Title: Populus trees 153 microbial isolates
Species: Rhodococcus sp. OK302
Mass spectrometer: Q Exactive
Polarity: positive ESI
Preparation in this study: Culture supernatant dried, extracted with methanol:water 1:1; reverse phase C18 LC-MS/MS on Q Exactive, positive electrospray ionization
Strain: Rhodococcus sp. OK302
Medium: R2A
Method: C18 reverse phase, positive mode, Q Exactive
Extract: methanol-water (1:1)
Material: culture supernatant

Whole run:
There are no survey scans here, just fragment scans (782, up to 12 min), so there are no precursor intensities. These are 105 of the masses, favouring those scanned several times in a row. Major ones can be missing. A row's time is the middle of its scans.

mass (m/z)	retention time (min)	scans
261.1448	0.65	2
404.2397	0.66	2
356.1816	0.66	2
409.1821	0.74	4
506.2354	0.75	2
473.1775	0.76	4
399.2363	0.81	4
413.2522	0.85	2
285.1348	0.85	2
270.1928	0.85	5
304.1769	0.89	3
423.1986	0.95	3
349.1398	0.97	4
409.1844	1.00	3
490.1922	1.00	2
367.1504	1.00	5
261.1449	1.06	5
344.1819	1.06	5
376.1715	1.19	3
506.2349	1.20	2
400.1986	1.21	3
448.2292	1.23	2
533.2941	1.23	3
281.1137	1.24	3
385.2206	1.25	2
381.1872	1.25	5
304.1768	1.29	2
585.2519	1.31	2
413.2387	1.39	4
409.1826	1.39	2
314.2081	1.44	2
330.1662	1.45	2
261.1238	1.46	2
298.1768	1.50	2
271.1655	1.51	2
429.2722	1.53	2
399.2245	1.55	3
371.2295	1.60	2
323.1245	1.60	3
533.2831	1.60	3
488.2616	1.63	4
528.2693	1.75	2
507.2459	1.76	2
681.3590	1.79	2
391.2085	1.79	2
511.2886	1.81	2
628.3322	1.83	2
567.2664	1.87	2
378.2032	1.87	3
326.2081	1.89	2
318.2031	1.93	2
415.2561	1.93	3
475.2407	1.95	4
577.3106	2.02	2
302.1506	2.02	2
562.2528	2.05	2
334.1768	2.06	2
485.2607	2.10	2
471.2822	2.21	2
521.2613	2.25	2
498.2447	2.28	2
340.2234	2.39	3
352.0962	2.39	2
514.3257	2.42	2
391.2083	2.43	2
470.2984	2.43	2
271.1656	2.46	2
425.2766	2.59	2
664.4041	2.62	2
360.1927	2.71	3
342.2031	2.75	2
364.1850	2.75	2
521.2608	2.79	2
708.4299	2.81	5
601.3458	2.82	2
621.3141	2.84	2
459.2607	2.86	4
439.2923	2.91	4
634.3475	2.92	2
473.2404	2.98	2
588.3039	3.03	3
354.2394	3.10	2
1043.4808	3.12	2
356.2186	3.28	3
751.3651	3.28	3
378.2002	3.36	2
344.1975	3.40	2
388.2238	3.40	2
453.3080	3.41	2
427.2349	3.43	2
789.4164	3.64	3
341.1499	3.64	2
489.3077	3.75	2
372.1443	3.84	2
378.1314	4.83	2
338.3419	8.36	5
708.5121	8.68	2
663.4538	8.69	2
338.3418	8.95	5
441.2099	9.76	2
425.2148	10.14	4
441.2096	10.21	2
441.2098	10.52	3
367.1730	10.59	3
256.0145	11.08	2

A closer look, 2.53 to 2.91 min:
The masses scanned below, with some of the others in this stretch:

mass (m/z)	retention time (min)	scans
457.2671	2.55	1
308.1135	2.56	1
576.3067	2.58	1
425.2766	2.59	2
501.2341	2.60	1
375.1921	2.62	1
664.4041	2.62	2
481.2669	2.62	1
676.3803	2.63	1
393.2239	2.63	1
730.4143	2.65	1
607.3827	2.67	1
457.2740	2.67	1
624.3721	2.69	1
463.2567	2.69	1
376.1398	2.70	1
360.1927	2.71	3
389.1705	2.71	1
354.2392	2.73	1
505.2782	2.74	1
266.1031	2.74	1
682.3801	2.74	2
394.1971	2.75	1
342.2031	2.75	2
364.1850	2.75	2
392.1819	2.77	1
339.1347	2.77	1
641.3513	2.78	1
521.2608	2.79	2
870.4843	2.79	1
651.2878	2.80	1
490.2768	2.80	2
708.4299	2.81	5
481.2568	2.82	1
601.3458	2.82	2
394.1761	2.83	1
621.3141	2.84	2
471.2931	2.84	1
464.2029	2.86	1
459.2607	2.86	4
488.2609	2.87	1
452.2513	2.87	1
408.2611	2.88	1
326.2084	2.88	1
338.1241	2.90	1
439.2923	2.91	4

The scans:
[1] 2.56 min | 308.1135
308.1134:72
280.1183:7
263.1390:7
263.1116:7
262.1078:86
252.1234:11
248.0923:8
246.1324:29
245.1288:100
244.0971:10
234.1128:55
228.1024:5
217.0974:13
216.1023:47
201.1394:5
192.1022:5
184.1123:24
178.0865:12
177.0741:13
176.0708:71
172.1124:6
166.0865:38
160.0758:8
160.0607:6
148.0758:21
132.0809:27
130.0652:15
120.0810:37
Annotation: Ion formula probably C15H18NO6+.
Annotated peaks:
- 130.0652 C9H8N+
- 132.0809 C9H10N+
- 148.0758 C9H10NO+
- 160.0607 C6H10NO4+
- 160.0758 C10H10NO+
- 166.0865 C9H12NO2+
- 172.1124 C12H14N+
- 176.0708 C10H10NO2+
- 178.0865 C10H12NO2+
- 184.1123 C13H14N+
- 192.1022 C11H14NO2+
- 216.1023 C13H14NO2+ (C2H4O4 lost)
- 228.1024 C14H14NO2+ (CH4O4 lost)
- 234.1128 C13H16NO3+ (C2H2O3 lost)
- 244.0971 C14H14NO3+ (CH2O2 + H2O lost)
- 248.0923 C13H14NO4+ (C2H4O2 lost)
- 252.1234 C13H18NO4+ (C2O2 lost)
- 262.1078 C14H16NO4+ (CH2O2 lost)
- 280.1183 C14H18NO5+ (CO lost)
- 308.1134 C15H18NO6+ precursor

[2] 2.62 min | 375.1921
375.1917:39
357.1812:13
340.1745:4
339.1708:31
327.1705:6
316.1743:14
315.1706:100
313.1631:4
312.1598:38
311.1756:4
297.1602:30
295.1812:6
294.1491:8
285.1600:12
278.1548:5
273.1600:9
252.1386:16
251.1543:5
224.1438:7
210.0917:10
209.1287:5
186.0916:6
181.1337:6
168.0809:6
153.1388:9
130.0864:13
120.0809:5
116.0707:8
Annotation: Likely formula C20H26N2O5 ([M+H]+, ion C20H27N2O5+).
Annotated peaks:
- 116.0707 C5H10NO2+
- 130.0864 C6H12NO2+
- 153.1388 C9H17N2+
- 168.0809 C12H10N+
- 181.1337 C10H17N2O+
- 186.0916 C12H12NO+
- 209.1287 C11H17N2O2+
- 210.0917 C14H12NO+
- 224.1438 C16H18N+
- 251.1543 C17H19N2+
- 252.1386 C17H18NO+
- 273.1600 C16H21N2O2+
- 278.1548 C19H20NO+
- 285.1600 C17H21N2O2+ (C3H6O3 lost)
- 294.1491 C19H20NO2+
- 295.1812 C19H23N2O+ (CH4O4 lost)
- 297.1602 C18H21N2O2+ (C2H6O3 lost)
- 311.1756 C19H23N2O2+ (CH2O2 + H2O lost)
- 312.1598 C19H22NO3+ (CH5NO2 lost)
- 315.1706 C18H23N2O3+ (C2H4O2 lost)
- 327.1705 C19H23N2O3+ (CH4O2 lost)
- 339.1708 C20H23N2O3+ (2 H2O lost)
- 357.1812 C20H25N2O4+ (H2O lost)
- 375.1917 C20H27N2O5+ precursor

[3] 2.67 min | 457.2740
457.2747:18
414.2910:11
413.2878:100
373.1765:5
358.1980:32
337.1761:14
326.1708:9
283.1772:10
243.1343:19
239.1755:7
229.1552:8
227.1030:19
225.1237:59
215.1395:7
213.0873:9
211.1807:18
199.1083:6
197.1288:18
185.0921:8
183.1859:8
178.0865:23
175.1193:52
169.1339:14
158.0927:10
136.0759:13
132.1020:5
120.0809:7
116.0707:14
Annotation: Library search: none. No formula scored well. By mass alone: 169.1339 C9H17N2O+, 158.0927 C6H12N3O2+, 136.0759 C8H10NO+, 132.1020 C6H14NO2+, 116.0707 C5H10NO2+.

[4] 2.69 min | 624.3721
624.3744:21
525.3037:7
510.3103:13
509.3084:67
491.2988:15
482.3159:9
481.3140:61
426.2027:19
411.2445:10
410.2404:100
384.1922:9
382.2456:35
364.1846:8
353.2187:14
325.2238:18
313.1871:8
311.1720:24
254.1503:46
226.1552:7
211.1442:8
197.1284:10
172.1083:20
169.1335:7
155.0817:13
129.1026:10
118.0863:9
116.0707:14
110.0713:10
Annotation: Ion formula probably C29H50N7O8+.
Annotated peaks:
- 110.0713 C5H8N3+
- 116.0707 C5H10NO2+
- 118.0863 C5H12NO2+
- 129.1026 C6H13N2O+
- 155.0817 C7H11N2O2+
- 169.1335 C9H17N2O+
- 172.1083 C7H14N3O2+
- 197.1284 C10H17N2O2+
- 211.1442 C11H19N2O2+
- 226.1552 C11H20N3O2+
- 254.1503 C12H20N3O3+
- 311.1720 C14H23N4O4+
- 325.2238 C16H29N4O3+
- 382.2456 C18H32N5O4+
- 410.2404 C19H32N5O5+
- 481.3140 C23H41N6O5+
- 509.3084 C24H41N6O6+
- 525.3037 C24H41N6O7+ (C5H9NO lost)
- 624.3744 C29H50N7O8+ precursor

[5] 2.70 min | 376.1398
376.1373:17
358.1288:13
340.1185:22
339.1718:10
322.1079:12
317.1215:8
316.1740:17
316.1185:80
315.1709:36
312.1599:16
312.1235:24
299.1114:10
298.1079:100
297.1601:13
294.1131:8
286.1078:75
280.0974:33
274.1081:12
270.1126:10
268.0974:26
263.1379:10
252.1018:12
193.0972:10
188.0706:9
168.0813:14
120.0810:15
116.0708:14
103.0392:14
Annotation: Best formula C19H21NO7 as [M+H]+; not identified further.
Annotated peaks:
- 103.0392 C4H7O3+
- 116.0708 C5H10NO2+
- 168.0813 C12H10N+
- 188.0706 C11H10NO2+
- 252.1018 C16H14NO2+
- 268.0974 C16H14NO3+
- 270.1126 C16H16NO3+
- 274.1081 C15H16NO4+
- 280.0974 C17H14NO3+
- 286.1078 C16H16NO4+ (C3H6O3 lost)
- 294.1131 C18H16NO3+
- 298.1079 C17H16NO4+ (C2H6O3 lost)
- 312.1235 C18H18NO4+ (CH2O2 + H2O lost)
- 316.1185 C17H18NO5+ (C2H4O2 lost)
- 322.1079 C19H16NO4+ (3 H2O lost)
- 340.1185 C19H18NO5+ (2 H2O lost)
- 358.1288 C19H20NO6+ (H2O lost)
- 376.1373 C19H22NO7+ precursor

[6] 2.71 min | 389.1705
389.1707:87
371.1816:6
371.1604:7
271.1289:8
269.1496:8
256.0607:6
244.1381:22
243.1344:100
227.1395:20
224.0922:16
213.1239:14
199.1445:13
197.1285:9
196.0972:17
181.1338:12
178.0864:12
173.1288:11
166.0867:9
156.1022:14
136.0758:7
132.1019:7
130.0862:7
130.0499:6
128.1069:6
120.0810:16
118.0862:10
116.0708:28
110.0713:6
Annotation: Likely formula C20H24N2O6 ([M+H]+, ion C20H25N2O6+).
Annotated peaks:
- 116.0708 C5H10NO2+
- 118.0862 C5H12NO2+
- 128.1069 C7H14NO+
- 130.0499 C5H8NO3+
- 130.0862 C6H12NO2+
- 132.1019 C6H14NO2+
- 136.0758 C8H10NO+
- 156.1022 C8H14NO2+
- 166.0867 C9H12NO2+
- 173.1288 C8H17N2O2+
- 178.0864 C10H12NO2+
- 181.1338 C10H17N2O+
- 196.0972 C10H14NO3+
- 197.1285 C10H17N2O2+
- 199.1445 C10H19N2O2+
- 213.1239 C10H17N2O3+
- 224.0922 C11H14NO4+
- 227.1395 C11H19N2O3+
- 243.1344 C11H19N2O4+
- 256.0607 C14H10NO4+
- 269.1496 C13H21N2O4+
- 271.1289 C12H19N2O5+
- 371.1604 C20H23N2O5+ (H2O lost)
- 389.1707 C20H25N2O6+ precursor

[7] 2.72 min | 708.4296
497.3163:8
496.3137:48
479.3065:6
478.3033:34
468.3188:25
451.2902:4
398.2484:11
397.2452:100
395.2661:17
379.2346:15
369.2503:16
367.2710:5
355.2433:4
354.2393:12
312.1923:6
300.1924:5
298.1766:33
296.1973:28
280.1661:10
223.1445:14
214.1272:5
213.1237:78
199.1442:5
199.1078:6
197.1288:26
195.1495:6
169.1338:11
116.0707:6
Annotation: Likely CC(C)C(NC(=O)C(NC(=O)C1CCCN1C(=O)C(N)C(C)O)C(C)C)C(=O)NC(C(=O)N1CCCC1C(=O)N1CCCC1C(=O)O)C(C)C or a close isomer (C34H57N7O9, [M+H]+).
Annotated peaks:
- 116.0707 C5H10NO2+
- 169.1338 C9H17N2O+
- 195.1495 C11H19N2O+
- 197.1288 C10H17N2O2+
- 199.1078 C9H15N2O3+
- 199.1442 C10H19N2O2+
- 213.1237 C10H17N2O3+
- 223.1445 C12H19N2O2+
- 280.1661 C14H22N3O3+
- 296.1973 C15H26N3O3+
- 367.2710 C19H35N4O3+
- 369.2503 C18H33N4O4+
- 379.2346 C19H31N4O4+
- 395.2661 C20H35N4O4+
- 397.2452 C19H33N4O5+
- 496.3137 C24H42N5O6+

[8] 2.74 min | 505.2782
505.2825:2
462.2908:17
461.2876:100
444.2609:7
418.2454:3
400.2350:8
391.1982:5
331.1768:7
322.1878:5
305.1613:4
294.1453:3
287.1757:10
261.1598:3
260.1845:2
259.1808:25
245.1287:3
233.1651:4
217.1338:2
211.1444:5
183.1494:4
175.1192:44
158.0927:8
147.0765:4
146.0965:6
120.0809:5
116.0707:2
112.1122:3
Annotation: Ion formula probably C24H37N6O6+.
Annotated peaks:
- 146.0965 C10H12N+
- 158.0927 C6H12N3O2+
- 175.1192 C6H15N4O2+
- 183.1494 C10H19N2O+
- 211.1444 C11H19N2O2+
- 233.1651 C14H21N2O+
- 259.1808 C16H23N2O+
- 287.1757 C17H23N2O2+
- 322.1878 C15H24N5O3+
- 331.1768 C17H23N4O3+
- 391.1982 C19H27N4O5+
- 400.2350 C21H30N5O3+
- 444.2609 C23H34N5O4+ (CH3NO2 lost)
- 461.2876 C23H37N6O4+ (CO2 lost)
- 505.2825 C24H37N6O6+ precursor

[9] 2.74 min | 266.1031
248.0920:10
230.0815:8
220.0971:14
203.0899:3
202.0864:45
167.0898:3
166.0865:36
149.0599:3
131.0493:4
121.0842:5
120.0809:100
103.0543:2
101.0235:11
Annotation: Likely N-succinyl-phenylalanine, O=C(O)CCC(=O)NC(Cc1ccccc1)C(=O)O (C13H15NO5, [M+H]+). Likely class: Carboxylic acids and derivatives.
Candidates for C13H15NO5 [M+H]+, with the chance of each:
- N-succinyl-phenylalanine, O=C(O)CCC(=O)NC(Cc1ccccc1)C(=O)O: 0.74
- other: 0.26
Annotated peaks:
- 101.0235 C4H5O3+
- 166.0865 C9H12NO2+
- 202.0864 C12H12NO2+ (CH2O2 + H2O lost)
- 220.0971 C12H14NO3+ (CH2O2 lost)
- 230.0815 C13H12NO3+ (2 H2O lost)
- 248.0920 C13H14NO4+ (H2O lost)

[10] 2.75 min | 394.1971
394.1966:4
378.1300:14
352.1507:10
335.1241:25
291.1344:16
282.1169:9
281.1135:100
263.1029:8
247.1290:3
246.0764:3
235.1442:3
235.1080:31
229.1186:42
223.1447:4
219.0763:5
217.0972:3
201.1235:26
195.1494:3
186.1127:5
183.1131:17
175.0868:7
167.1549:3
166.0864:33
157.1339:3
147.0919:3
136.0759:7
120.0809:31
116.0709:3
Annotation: [M+H]+ of C19H27N3O6; a weak lead is Leu-Asp-Phe, CC(C)CC(N)C(=O)NC(CC(=O)O)C(=O)NC(Cc1ccccc1)C(=O)O or something close to it.
Annotated peaks:
- 136.0759 C8H10NO+
- 166.0864 C9H12NO2+
- 175.0868 C10H11N2O+
- 183.1131 C9H15N2O2+
- 186.1127 C9H16NO3+
- 201.1235 C9H17N2O3+
- 219.0763 C11H11N2O3+
- 223.1447 C12H19N2O2+
- 229.1186 C10H17N2O4+
- 235.1080 C12H15N2O3+
- 263.1029 C13H15N2O4+
- 281.1135 C13H17N2O5+
- 291.1344 C15H19N2O4+
- 335.1241 C16H19N2O6+ (C3H9N lost)
- 352.1507 C16H22N3O6+ (C3H6 lost)
- 394.1966 C19H28N3O6+ precursor

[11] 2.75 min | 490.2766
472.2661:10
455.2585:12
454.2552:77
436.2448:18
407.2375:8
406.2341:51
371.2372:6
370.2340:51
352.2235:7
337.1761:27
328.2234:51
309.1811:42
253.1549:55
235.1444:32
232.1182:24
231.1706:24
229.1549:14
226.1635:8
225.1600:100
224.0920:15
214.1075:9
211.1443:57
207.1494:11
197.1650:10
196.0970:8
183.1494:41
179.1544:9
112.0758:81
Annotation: Ion formula probably C22H40N3O9+.
Annotated peaks:
- 112.0758 C6H10NO+
- 179.1544 C11H19N2+
- 183.1494 C10H19N2O+
- 196.0970 C10H14NO3+
- 197.1650 C11H21N2O+
- 207.1494 C12H19N2O+
- 211.1443 C11H19N2O2+
- 214.1075 C10H16NO4+
- 224.0920 C11H14NO4+
- 225.1600 C12H21N2O2+
- 229.1549 C11H21N2O3+
- 231.1706 C11H23N2O3+
- 232.1182 C10H18NO5+
- 235.1444 C13H19N2O2+
- 253.1549 C13H21N2O3+
- 309.1811 C16H25N2O4+
- 328.2234 C16H30N3O4+
- 352.2235 C18H30N3O4+
- 370.2340 C18H32N3O5+
- 406.2341 C21H32N3O5+
- 436.2448 C22H34N3O6+ (3 H2O lost)
- 454.2552 C22H36N3O7+ (2 H2O lost)
- 472.2661 C22H38N3O8+ (H2O lost)

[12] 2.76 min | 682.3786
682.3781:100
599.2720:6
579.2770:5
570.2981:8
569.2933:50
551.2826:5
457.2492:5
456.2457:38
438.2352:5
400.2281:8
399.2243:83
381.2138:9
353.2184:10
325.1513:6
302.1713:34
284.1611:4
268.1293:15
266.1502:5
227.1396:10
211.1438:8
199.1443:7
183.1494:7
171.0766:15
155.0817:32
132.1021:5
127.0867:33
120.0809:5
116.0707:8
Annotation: Ion formula probably C31H52N7O10+. Another ion of the same compound would help confirm this.
Annotated peaks:
- 116.0707 C5H10NO2+
- 127.0867 C6H11N2O+
- 132.1021 C6H14NO2+
- 155.0817 C7H11N2O2+
- 171.0766 C7H11N2O3+
- 183.1494 C10H19N2O+
- 199.1443 C10H19N2O2+
- 211.1438 C11H19N2O2+
- 227.1396 C11H19N2O3+
- 266.1502 C13H20N3O3+
- 268.1293 C12H18N3O4+
- 302.1713 C13H24N3O5+
- 325.1513 C14H21N4O5+
- 381.2138 C18H29N4O5+
- 456.2457 C20H34N5O7+
- 551.2826 C25H39N6O8+
- 569.2933 C25H41N6O9+
- 579.2770 C26H39N6O9+
- 682.3781 C31H52N7O10+ precursor

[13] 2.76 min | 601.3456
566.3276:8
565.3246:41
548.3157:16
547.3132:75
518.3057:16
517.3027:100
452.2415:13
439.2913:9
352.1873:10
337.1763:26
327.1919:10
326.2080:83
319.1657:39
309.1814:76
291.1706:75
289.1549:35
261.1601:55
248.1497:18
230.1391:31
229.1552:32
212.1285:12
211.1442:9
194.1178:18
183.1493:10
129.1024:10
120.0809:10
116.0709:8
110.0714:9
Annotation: Likely formula C28H48N4O10 ([M+H]+, ion C28H49N4O10+).
Annotated peaks:
- 110.0714 C5H8N3+
- 116.0709 C5H10NO2+
- 129.1024 C6H13N2O+
- 183.1493 C10H19N2O+
- 194.1178 C11H16NO2+
- 211.1442 C11H19N2O2+
- 212.1285 C11H18NO3+
- 229.1552 C11H21N2O3+
- 230.1391 C11H20NO4+
- 248.1497 C11H22NO5+
- 261.1601 C15H21N2O2+
- 289.1549 C16H21N2O3+
- 291.1706 C16H23N2O3+
- 309.1814 C16H25N2O4+
- 319.1657 C17H23N2O4+
- 326.2080 C16H28N3O4+
- 327.1919 C16H27N2O5+
- 337.1763 C17H25N2O5+
- 352.1873 C17H26N3O5+
- 439.2913 C22H39N4O5+
- 547.3132 C28H43N4O7+ (3 H2O lost)
- 565.3246 C28H45N4O8+ (2 H2O lost)

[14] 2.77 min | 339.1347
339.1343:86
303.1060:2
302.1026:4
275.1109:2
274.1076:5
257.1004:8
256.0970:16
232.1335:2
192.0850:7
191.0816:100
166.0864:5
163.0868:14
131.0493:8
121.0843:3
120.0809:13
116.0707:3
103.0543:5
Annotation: Likely formula C19H18N2O4 ([M+H]+, ion C19H19N2O4+). A better scan would help confirm this.
Annotated peaks:
- 103.0543 C8H7+
- 131.0493 C9H7O+
- 163.0868 C9H11N2O+
- 166.0864 C9H12NO2+
- 191.0816 C10H11N2O2+
- 256.0970 C15H14NO3+ (C4H5NO lost)
- 274.1076 C15H16NO4+ (C4H3N lost)
- 339.1343 C19H19N2O4+ precursor

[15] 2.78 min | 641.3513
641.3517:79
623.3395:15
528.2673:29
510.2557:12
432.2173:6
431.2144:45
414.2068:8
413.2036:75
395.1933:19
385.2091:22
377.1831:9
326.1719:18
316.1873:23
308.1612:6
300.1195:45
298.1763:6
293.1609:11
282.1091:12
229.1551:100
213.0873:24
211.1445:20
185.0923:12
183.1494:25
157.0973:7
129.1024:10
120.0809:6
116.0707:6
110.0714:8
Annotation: Likely formula C29H48N6O10 ([M+H]+, ion C29H49N6O10+).
Annotated peaks:
- 110.0714 C5H8N3+
- 116.0707 C5H10NO2+
- 129.1024 C6H13N2O+
- 157.0973 C7H13N2O2+
- 183.1494 C10H19N2O+
- 185.0923 C8H13N2O3+
- 211.1445 C11H19N2O2+
- 213.0873 C9H13N2O4+
- 229.1551 C11H21N2O3+
- 282.1091 C12H16N3O5+
- 298.1763 C14H24N3O4+
- 300.1195 C12H18N3O6+
- 308.1612 C15H22N3O4+
- 316.1873 C14H26N3O5+
- 326.1719 C15H24N3O5+
- 377.1831 C18H25N4O5+
- 385.2091 C17H29N4O6+
- 395.1933 C18H27N4O6+
- 413.2036 C18H29N4O7+
- 431.2144 C18H31N4O8+
- 510.2557 C23H36N5O8+
- 528.2673 C23H38N5O9+
- 623.3395 C29H47N6O9+ (H2O lost)
- 641.3517 C29H49N6O10+ precursor

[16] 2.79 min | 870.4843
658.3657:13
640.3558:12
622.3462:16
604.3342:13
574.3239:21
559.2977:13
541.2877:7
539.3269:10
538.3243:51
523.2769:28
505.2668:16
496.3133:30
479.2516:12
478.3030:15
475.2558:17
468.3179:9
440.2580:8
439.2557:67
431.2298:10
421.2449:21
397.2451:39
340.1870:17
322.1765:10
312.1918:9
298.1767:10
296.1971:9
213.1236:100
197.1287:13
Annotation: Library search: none. No formula scored well.

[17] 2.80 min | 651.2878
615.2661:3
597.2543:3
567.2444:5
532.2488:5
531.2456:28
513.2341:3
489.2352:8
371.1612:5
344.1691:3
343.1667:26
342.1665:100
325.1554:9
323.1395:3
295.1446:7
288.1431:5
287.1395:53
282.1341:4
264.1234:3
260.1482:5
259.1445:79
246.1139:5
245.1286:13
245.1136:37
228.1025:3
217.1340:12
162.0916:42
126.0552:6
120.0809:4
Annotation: Ion formula probably C30H43N4O12+.
Annotated peaks:
- 126.0552 C6H8NO2+
- 162.0916 C10H12NO+
- 217.1340 C13H17N2O+
- 245.1136 C10H17N2O5+
- 245.1286 C14H17N2O2+
- 259.1445 C15H19N2O2+
- 287.1395 C16H19N2O3+
- 295.1446 C18H19N2O2+
- 325.1554 C19H21N2O3+
- 342.1665 C15H24N3O6+
- 343.1667 C19H23N2O4+
- 371.1612 C20H23N2O5+
- 489.2352 C24H33N4O7+

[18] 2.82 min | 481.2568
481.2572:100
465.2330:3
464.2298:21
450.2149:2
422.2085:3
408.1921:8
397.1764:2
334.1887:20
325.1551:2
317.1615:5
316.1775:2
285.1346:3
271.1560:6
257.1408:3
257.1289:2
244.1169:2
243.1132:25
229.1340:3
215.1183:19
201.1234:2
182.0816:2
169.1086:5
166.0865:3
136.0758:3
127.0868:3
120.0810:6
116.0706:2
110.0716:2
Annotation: Ion formula probably C25H33N6O4+.
Annotated peaks:
- 110.0716 C5H8N3+
- 116.0706 C5H10NO2+
- 127.0868 C6H11N2O+
- 136.0758 C8H10NO+
- 166.0865 C9H12NO2+
- 169.1086 C7H13N4O+
- 182.0816 C9H12NO3+
- 201.1234 C9H17N2O3+
- 215.1183 C13H15N2O+
- 229.1340 C14H17N2O+
- 243.1132 C14H15N2O2+
- 257.1289 C15H17N2O2+
- 257.1408 C14H17N4O+
- 271.1560 C15H19N4O+
- 285.1346 C15H17N4O2+
- 316.1775 C16H22N5O2+
- 317.1615 C16H21N4O3+
- 325.1551 C19H21N2O3+
- 334.1887 C16H24N5O3+
- 397.1764 C23H21N6O+
- 408.1921 C23H26N3O4+ (C2H7N3 lost)
- 422.2085 C24H28N3O4+ (CH5N3 lost)
- 450.2149 C24H28N5O4+ (CH5N lost)
- 464.2298 C25H30N5O4+ (NH3 lost)
- 481.2572 C25H33N6O4+ precursor

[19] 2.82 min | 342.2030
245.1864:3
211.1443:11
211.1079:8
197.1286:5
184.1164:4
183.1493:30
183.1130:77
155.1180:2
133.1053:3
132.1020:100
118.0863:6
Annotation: Likely formula C16H27N3O5 ([M+H]+, ion C16H28N3O5+).
Annotated peaks:
- 118.0863 C5H12NO2+
- 132.1020 C6H14NO2+
- 183.1130 C9H15N2O2+
- 183.1493 C10H19N2O+
- 197.1286 C10H17N2O2+
- 211.1079 C10H15N2O3+
- 211.1443 C11H19N2O2+

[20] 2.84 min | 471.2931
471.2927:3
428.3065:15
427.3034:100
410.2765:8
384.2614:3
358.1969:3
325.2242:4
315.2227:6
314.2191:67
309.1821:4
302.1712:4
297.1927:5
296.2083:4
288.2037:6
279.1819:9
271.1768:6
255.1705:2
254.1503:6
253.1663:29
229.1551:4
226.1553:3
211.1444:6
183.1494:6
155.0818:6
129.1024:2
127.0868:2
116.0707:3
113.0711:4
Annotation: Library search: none. Candidate ion formulas, none certain: C21H39N6O6+ 0.24. Mass differences fit CO2 to 427.3034. By mass alone: 155.0818 C7H11N2O2+.

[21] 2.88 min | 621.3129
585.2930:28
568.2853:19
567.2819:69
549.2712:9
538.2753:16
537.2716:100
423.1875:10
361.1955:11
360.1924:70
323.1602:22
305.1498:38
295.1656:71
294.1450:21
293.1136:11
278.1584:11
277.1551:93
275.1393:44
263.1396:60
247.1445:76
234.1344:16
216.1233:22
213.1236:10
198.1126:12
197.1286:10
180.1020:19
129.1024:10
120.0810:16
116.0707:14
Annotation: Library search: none. Candidate ion formulas, none certain: C30H45N4O10+ 0.13. Mass differences fit 2 H2O to 585.2930, 3 H2O to 567.2819. By mass alone: 129.1024 C6H13N2O+, 116.0707 C5H10NO2+.

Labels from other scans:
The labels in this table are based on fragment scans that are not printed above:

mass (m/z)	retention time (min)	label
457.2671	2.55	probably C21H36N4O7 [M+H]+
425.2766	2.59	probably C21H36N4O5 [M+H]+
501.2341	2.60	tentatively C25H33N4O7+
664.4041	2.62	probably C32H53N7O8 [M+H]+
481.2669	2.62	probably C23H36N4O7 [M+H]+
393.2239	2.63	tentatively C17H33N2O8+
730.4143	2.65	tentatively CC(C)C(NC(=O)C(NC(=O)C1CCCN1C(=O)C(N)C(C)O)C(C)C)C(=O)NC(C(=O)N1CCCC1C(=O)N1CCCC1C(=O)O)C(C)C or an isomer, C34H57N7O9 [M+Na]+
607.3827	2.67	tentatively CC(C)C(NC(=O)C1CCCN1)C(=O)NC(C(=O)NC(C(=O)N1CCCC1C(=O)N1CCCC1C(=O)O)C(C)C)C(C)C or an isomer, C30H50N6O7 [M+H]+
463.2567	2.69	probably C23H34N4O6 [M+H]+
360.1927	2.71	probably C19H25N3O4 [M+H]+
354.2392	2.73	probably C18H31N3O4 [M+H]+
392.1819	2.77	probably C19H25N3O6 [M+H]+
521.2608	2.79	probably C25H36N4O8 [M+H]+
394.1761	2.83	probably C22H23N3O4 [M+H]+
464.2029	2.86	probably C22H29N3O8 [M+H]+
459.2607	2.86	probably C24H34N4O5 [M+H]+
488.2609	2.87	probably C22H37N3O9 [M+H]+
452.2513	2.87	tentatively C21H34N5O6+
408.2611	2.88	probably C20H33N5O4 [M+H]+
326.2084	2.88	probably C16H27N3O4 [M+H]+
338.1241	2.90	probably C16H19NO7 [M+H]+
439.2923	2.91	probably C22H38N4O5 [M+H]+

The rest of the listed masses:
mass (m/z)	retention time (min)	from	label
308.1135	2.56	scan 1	tentatively C15H18NO6+
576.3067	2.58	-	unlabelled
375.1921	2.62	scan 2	probably C20H26N2O5 [M+H]+
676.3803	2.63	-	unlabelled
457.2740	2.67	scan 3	unlabelled
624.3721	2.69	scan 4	tentatively C29H50N7O8+
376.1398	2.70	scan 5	probably C19H21NO7 [M+H]+
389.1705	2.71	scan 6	probably C20H24N2O6 [M+H]+
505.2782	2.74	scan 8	tentatively C24H37N6O6+
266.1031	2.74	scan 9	likely N-succinyl-phenylalanine, C13H15NO5 [M+H]+
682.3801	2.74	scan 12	tentatively C31H52N7O10+
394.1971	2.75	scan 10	tentatively Leu-Asp-Phe or an isomer, C19H27N3O6 [M+H]+
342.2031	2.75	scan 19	probably C16H27N3O5 [M+H]+
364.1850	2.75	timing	probably [M+Na]+ of the molecule that gives 342.2031 (C16H27N3O5)
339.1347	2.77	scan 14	probably C19H18N2O4 [M+H]+
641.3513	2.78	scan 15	probably C29H48N6O10 [M+H]+
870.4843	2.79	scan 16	unlabelled
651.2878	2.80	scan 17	tentatively C30H43N4O12+
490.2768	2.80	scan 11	tentatively C22H40N3O9+
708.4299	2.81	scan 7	likely CC(C)C(NC(=O)C(NC(=O)C1CCCN1C(=O)C(N)C(C)O)C(C)C)C(=O)NC(C(=O)N1CCCC1C(=O)N1CCCC1C(=O)O)C(C)C or an isomer, C34H57N7O9 [M+H]+
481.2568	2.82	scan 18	tentatively C25H33N6O4+
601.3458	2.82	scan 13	probably C28H48N4O10 [M+H]+
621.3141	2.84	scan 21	unlabelled
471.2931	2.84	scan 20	unlabelled

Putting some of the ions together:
- At 2.75 min, 2 masses probably come from one molecule, C16H27N3O5: 342.2031 [M+H]+ and 364.1850 [M+Na]+.